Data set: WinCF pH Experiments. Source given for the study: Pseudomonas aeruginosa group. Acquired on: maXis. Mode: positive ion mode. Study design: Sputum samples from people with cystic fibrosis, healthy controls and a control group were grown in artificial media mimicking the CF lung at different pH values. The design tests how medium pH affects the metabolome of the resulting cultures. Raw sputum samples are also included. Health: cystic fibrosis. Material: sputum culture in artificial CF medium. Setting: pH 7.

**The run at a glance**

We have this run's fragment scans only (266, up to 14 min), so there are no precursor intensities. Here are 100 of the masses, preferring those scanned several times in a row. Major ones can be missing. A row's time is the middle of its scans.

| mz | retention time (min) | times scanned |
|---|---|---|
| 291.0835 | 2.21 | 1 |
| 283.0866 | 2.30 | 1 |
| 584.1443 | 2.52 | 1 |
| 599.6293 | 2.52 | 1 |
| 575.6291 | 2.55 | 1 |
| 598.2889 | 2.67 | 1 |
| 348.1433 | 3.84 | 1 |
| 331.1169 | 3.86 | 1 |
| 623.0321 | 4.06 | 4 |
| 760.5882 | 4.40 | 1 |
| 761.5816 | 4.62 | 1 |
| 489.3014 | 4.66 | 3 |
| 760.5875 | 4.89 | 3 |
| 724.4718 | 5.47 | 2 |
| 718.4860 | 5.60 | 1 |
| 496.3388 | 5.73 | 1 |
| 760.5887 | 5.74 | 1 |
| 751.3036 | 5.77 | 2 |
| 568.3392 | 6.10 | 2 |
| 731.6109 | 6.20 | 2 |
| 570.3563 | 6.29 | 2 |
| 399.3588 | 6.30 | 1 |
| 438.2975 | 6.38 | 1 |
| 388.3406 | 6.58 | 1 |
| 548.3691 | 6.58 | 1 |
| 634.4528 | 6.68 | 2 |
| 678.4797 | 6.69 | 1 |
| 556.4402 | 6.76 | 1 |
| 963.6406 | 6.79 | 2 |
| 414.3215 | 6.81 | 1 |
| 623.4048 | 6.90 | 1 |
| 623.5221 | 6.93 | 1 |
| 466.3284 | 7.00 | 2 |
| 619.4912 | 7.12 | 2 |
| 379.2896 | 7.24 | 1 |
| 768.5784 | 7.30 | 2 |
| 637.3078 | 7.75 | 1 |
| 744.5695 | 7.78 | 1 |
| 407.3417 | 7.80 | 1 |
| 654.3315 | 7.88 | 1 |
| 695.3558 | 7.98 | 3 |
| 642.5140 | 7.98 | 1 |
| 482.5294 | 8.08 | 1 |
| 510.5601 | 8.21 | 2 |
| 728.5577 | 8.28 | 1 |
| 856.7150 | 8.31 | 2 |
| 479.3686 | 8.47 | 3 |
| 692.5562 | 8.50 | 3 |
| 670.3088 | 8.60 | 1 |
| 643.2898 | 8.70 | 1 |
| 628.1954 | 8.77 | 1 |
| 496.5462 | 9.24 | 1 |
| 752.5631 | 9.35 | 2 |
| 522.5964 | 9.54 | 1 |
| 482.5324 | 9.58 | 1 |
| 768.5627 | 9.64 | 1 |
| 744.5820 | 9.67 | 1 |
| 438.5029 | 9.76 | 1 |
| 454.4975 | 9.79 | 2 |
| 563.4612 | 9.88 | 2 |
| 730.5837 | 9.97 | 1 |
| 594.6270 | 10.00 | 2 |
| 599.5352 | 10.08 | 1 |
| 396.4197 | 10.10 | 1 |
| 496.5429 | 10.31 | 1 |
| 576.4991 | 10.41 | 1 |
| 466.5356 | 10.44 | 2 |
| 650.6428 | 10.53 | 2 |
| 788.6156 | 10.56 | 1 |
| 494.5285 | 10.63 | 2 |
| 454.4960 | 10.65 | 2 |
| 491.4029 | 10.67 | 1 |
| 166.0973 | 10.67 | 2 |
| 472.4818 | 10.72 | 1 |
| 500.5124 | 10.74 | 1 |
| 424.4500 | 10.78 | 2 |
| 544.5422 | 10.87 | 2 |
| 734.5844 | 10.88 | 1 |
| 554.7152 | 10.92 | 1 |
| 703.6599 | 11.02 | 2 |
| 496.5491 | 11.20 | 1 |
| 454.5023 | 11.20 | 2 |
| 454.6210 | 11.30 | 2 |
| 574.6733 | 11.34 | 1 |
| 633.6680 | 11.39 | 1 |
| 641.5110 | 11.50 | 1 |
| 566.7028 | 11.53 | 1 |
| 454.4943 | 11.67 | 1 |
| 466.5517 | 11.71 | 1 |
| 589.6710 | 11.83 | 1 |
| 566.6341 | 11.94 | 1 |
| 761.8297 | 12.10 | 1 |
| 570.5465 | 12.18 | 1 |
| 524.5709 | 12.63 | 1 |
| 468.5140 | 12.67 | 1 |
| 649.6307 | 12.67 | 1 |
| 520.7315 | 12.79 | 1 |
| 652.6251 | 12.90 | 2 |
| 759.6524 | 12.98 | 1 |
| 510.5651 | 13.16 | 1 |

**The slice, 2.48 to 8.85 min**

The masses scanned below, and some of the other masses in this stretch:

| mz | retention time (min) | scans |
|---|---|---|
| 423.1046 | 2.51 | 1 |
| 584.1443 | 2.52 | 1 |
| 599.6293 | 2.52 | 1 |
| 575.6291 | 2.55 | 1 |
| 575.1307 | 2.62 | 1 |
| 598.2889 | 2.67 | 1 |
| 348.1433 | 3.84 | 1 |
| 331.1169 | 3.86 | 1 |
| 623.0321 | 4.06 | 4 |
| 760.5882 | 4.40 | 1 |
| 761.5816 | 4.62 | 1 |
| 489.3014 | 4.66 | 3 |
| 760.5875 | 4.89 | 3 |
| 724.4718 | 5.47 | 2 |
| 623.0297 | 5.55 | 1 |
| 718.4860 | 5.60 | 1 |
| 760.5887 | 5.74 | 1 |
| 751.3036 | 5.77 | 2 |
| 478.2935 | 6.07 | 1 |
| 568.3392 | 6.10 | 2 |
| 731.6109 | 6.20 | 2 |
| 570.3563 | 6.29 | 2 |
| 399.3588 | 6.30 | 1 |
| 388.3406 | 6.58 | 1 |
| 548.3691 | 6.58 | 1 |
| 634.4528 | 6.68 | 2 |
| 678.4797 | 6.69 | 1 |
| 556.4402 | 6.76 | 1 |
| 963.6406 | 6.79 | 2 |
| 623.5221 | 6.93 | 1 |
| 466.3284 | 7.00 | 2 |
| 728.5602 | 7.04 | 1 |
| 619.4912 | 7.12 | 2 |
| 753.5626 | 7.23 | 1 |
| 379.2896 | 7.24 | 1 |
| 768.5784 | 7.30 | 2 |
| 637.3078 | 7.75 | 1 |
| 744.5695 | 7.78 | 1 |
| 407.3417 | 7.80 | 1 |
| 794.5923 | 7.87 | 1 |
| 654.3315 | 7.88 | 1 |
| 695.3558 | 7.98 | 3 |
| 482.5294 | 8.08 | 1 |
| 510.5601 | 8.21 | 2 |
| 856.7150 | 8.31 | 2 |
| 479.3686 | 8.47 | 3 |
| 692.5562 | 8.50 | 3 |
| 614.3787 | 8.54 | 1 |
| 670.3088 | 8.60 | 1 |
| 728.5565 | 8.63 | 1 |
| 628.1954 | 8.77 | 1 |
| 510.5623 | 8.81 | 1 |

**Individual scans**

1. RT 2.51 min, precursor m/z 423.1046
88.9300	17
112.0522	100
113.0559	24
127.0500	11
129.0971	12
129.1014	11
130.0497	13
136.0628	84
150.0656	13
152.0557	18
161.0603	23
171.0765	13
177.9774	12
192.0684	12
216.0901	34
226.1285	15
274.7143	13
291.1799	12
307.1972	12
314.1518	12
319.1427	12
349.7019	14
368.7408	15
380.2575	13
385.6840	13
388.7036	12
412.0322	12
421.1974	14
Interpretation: Fragments with one fitting formula: 130.0497 C5H8NO3+, 127.0500 C5H7N2O2+.

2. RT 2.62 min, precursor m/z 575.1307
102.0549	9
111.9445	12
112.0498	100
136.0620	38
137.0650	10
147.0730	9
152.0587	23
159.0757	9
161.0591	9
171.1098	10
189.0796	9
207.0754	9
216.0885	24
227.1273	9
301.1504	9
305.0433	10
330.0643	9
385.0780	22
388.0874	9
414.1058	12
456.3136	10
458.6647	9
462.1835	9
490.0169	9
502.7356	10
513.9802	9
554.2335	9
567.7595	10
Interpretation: Fragments with one fitting formula: 159.0757 C6H11N2O3+, 112.0498 C4H6N3O+, 102.0549 C4H8NO2+.

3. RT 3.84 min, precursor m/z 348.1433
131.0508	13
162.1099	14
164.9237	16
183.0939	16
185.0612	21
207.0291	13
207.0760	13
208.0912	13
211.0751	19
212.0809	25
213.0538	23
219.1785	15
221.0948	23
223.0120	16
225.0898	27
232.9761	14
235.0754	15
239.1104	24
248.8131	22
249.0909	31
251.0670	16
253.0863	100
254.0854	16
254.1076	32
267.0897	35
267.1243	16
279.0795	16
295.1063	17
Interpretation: Ion formula probably C18H22NO6+.

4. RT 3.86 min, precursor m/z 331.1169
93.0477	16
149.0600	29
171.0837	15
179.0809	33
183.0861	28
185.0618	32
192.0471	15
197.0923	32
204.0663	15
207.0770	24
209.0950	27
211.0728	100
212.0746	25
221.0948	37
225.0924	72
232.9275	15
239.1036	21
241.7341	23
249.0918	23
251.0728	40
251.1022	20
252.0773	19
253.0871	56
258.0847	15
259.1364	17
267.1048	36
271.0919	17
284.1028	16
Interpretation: C18H19O6+; most likely C18H18O6 as [M+H]+. No structure assigned. Some main peaks are unassigned, so the spectrum may be mixed.

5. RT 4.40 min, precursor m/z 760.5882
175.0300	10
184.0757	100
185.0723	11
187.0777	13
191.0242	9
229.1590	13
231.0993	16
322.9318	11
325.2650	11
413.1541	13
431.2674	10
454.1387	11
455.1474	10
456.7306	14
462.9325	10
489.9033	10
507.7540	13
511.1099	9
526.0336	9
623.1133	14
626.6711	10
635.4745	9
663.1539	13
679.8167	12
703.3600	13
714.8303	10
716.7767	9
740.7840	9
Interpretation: C42H83NO8P+; most likely C42H82NO8P as [M+H]+. No structure assigned.
Annotated peaks: 184.0757 C12H10NO+; 229.1590 C16H21O+; 231.0993 C7H20O6P+

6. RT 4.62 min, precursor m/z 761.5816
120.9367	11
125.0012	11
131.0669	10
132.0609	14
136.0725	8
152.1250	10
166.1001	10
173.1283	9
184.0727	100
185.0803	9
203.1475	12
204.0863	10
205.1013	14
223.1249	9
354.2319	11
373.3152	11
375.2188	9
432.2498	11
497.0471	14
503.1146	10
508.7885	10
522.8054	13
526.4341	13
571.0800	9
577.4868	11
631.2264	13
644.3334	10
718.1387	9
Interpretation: Ion formula probably C41H82N2O8P+.
Annotated peaks: 173.1283 C8H17N2O2+; 184.0727 C5H15NO4P+; 185.0803 C9H13O4+; 204.0863 C8H14NO5+; 205.1013 C16H13+; 432.2498 C21H39NO6P+

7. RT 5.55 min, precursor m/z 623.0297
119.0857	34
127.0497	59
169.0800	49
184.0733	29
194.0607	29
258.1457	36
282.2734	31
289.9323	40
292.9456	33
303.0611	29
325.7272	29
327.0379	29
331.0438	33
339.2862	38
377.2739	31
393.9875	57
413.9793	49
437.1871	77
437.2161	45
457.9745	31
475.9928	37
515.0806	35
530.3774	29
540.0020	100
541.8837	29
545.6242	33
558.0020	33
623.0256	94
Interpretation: Fragments with one fitting formula: 127.0497 C5H7N2O2+, 119.0857 C9H11+.

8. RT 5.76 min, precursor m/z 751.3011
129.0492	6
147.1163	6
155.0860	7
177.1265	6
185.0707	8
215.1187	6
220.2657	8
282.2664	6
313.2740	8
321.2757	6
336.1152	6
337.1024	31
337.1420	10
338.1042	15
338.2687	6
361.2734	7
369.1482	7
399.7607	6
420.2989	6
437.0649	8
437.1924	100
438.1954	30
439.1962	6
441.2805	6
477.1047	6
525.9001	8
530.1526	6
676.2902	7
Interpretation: Fragments with one fitting formula: 155.0860 C12H11+, 147.1163 C11H15+.

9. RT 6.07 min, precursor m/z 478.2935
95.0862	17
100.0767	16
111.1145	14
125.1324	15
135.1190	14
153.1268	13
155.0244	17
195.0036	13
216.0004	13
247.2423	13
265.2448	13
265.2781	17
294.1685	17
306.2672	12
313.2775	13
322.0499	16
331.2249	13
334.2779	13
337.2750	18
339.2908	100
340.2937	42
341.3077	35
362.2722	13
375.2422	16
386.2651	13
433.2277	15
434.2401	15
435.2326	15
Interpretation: Ion formula probably C23H45NO7P+. A better scan would help confirm this.
Annotated peaks: 95.0862 C7H11+; 125.1324 C9H17+; 153.1268 C10H17O+; 247.2423 C18H31+; 313.2775 C22H35N+•; 331.2249 C21H31O3+; 337.2750 C21H37O3+ (loss of C2H8NO4P); 339.2908 C21H39O3+ (loss of C2H6NO4P); 375.2422 C22H33NO4+•; 386.2651 C17H41NO6P+ (loss of C6H4O)

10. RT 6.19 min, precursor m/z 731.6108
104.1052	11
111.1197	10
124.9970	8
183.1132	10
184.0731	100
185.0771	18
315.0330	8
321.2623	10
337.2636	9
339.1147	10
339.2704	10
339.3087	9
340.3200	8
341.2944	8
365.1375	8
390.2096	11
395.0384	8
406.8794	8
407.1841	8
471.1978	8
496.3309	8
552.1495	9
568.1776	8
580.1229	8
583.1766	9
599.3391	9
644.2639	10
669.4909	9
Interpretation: Ion formula probably C41H84N2O6P+. A better scan would help confirm this.
Annotated peaks: 124.9970 C4HN2O3+; 184.0731 C5H15NO4P+; 340.3200 C21H42NO2+

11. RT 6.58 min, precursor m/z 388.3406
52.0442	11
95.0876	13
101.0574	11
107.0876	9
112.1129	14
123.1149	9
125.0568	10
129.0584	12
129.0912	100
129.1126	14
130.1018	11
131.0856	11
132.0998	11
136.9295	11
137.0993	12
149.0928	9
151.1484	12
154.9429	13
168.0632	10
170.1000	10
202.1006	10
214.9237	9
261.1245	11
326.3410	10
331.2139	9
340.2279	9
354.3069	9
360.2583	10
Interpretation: Ion formula probably C22H46NO4+. A better scan would help confirm this.

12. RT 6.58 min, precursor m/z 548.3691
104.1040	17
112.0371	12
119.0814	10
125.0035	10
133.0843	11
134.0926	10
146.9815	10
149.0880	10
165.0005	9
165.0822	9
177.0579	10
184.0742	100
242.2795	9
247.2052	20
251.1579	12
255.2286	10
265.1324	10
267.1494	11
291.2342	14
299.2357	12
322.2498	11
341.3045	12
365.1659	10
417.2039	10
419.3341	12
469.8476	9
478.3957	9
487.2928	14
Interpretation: Ion formula probably C28H55NO7P+.
Annotated peaks: 184.0742 C5H15NO4P+; 247.2052 C17H27O+; 299.2357 C21H31O+; 322.2498 C16H37NO3P+; 341.3045 C21H41O3+

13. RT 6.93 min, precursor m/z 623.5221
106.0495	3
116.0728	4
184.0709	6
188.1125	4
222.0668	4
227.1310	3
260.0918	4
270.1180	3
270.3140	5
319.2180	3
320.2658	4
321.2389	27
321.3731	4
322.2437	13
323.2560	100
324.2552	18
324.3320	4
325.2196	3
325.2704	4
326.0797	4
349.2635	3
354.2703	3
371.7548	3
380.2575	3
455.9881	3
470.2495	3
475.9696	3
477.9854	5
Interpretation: The ion is C36H72NaO6+. A better scan would help confirm this.
Annotated peaks: 321.2389 C18H34NaO3+; 325.2704 C18H38NaO3+

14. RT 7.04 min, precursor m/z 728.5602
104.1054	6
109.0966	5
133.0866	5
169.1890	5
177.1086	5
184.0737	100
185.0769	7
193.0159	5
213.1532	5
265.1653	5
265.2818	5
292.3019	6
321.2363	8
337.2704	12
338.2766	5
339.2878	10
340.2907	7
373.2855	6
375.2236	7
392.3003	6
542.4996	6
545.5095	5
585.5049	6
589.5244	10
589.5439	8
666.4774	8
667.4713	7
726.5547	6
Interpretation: Ion formula probably C41H79NO7P+.
Annotated peaks: 184.0737 C5H15NO4P+; 339.2878 C21H39O3+; 373.2855 C21H42O3P+; 545.5095 C40H65+

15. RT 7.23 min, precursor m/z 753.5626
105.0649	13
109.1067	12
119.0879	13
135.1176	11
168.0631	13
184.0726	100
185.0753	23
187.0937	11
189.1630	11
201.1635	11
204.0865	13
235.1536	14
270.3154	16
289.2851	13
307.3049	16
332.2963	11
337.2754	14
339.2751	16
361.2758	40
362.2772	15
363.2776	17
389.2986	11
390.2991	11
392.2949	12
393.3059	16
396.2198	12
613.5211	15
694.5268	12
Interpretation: Ion formula probably C43H79NO7P+. The selected precursor is its M+1 isotope peak.

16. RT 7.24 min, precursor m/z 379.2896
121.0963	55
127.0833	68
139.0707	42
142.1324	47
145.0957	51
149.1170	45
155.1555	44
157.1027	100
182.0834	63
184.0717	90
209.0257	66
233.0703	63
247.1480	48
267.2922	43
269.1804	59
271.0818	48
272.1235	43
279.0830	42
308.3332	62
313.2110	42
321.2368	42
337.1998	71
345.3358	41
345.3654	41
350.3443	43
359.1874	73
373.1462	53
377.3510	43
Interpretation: Fragments with one fitting formula: 149.1170 C7H17O3+, 121.0963 C4H13N2O2+.

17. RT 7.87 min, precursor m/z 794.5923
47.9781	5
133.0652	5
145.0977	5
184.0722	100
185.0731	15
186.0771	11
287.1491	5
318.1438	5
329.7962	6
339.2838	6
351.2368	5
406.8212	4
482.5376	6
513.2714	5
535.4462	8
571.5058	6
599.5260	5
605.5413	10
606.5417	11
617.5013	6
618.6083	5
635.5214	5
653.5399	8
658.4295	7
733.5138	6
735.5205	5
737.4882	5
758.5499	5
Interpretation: Ion formula probably C42H85NO10P+.
Annotated peaks: 133.0652 C9H9O+; 184.0722 C5H15NO4P+; 287.1491 C14H23O6+; 351.2368 C17H35O7+; 535.4462 C30H64O5P+; 599.5260 C36H71O6+ (loss of C6H14NO4P); 606.5417 C38H72NO4+; 635.5214 C39H71O6+; 735.5205 C39H76O10P+ (loss of C3H9N)

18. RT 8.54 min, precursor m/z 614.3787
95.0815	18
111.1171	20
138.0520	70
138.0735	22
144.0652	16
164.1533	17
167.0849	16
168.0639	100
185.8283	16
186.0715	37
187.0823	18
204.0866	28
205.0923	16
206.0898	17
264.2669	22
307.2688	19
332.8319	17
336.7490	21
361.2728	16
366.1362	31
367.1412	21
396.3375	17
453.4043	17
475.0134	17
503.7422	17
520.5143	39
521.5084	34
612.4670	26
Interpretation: Fragments with one fitting formula: 144.0652 C6H10NO3+, 111.1171 C8H15+.

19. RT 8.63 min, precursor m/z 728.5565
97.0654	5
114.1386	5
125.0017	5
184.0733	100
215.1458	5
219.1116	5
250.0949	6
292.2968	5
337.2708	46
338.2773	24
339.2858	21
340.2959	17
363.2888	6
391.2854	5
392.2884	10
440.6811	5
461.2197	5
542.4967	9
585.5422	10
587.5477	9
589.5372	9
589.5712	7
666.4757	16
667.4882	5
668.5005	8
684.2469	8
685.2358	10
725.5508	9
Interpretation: The ion is C41H79NO7P+.

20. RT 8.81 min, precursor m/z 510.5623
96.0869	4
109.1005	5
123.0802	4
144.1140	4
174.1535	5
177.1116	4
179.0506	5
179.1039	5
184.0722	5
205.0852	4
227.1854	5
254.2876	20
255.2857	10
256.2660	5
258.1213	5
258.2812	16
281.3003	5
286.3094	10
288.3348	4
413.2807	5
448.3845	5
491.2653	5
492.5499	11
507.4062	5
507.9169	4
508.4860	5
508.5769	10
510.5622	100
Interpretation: Ion formula probably C34H72NO+. A better scan would help confirm this.

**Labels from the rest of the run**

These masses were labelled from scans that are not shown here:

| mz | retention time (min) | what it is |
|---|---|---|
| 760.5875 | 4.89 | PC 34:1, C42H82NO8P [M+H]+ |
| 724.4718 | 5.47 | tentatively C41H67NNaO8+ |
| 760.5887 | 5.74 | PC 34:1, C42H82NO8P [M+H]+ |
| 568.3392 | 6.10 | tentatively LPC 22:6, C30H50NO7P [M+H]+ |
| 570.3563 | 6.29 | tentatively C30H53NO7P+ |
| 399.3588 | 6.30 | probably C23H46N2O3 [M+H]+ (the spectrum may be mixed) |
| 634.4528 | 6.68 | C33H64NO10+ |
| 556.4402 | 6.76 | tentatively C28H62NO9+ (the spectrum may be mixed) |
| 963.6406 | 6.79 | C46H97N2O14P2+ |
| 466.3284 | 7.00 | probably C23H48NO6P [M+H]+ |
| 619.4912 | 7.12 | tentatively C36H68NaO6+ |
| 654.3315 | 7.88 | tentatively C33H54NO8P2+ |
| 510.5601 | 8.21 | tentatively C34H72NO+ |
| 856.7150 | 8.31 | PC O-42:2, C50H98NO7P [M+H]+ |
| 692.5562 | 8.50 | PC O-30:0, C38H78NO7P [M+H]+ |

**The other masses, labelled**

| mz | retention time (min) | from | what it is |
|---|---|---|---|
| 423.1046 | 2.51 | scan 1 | not assigned |
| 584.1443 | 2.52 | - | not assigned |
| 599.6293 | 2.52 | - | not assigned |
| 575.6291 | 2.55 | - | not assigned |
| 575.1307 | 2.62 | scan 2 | not assigned |
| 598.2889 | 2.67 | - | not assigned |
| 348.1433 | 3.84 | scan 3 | tentatively C18H22NO6+ |
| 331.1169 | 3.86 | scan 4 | probably C18H18O6 [M+H]+ (the spectrum may be mixed) |
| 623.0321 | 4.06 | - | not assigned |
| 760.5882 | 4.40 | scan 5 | probably C42H82NO8P [M+H]+ |
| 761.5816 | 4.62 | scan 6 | tentatively C41H82N2O8P+ |
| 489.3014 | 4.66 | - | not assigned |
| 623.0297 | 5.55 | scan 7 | not assigned |
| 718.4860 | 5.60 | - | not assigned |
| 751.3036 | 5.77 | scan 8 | not assigned |
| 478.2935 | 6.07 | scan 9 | tentatively C23H45NO7P+ |
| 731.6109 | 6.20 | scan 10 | tentatively C41H84N2O6P+ |
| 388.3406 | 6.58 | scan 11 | tentatively C22H46NO4+ |
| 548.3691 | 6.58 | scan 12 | tentatively C28H55NO7P+ |
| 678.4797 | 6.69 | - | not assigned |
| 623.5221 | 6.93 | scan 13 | probably C36H72NaO6+ |
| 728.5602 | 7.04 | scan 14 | tentatively C41H79NO7P+ |
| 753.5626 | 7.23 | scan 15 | perhaps an isotope peak of C43H79NO7P+ |
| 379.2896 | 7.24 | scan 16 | not assigned |
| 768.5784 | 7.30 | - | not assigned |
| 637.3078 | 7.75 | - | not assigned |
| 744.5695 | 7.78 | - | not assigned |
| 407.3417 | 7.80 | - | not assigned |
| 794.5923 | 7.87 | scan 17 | tentatively C42H85NO10P+ |
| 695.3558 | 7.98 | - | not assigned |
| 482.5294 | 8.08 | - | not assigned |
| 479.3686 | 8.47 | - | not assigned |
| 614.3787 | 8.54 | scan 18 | not assigned |
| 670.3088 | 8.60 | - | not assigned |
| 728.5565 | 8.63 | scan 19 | probably C41H79NO7P+ |
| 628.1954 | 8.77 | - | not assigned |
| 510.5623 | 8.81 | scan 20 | tentatively C34H72NO+ |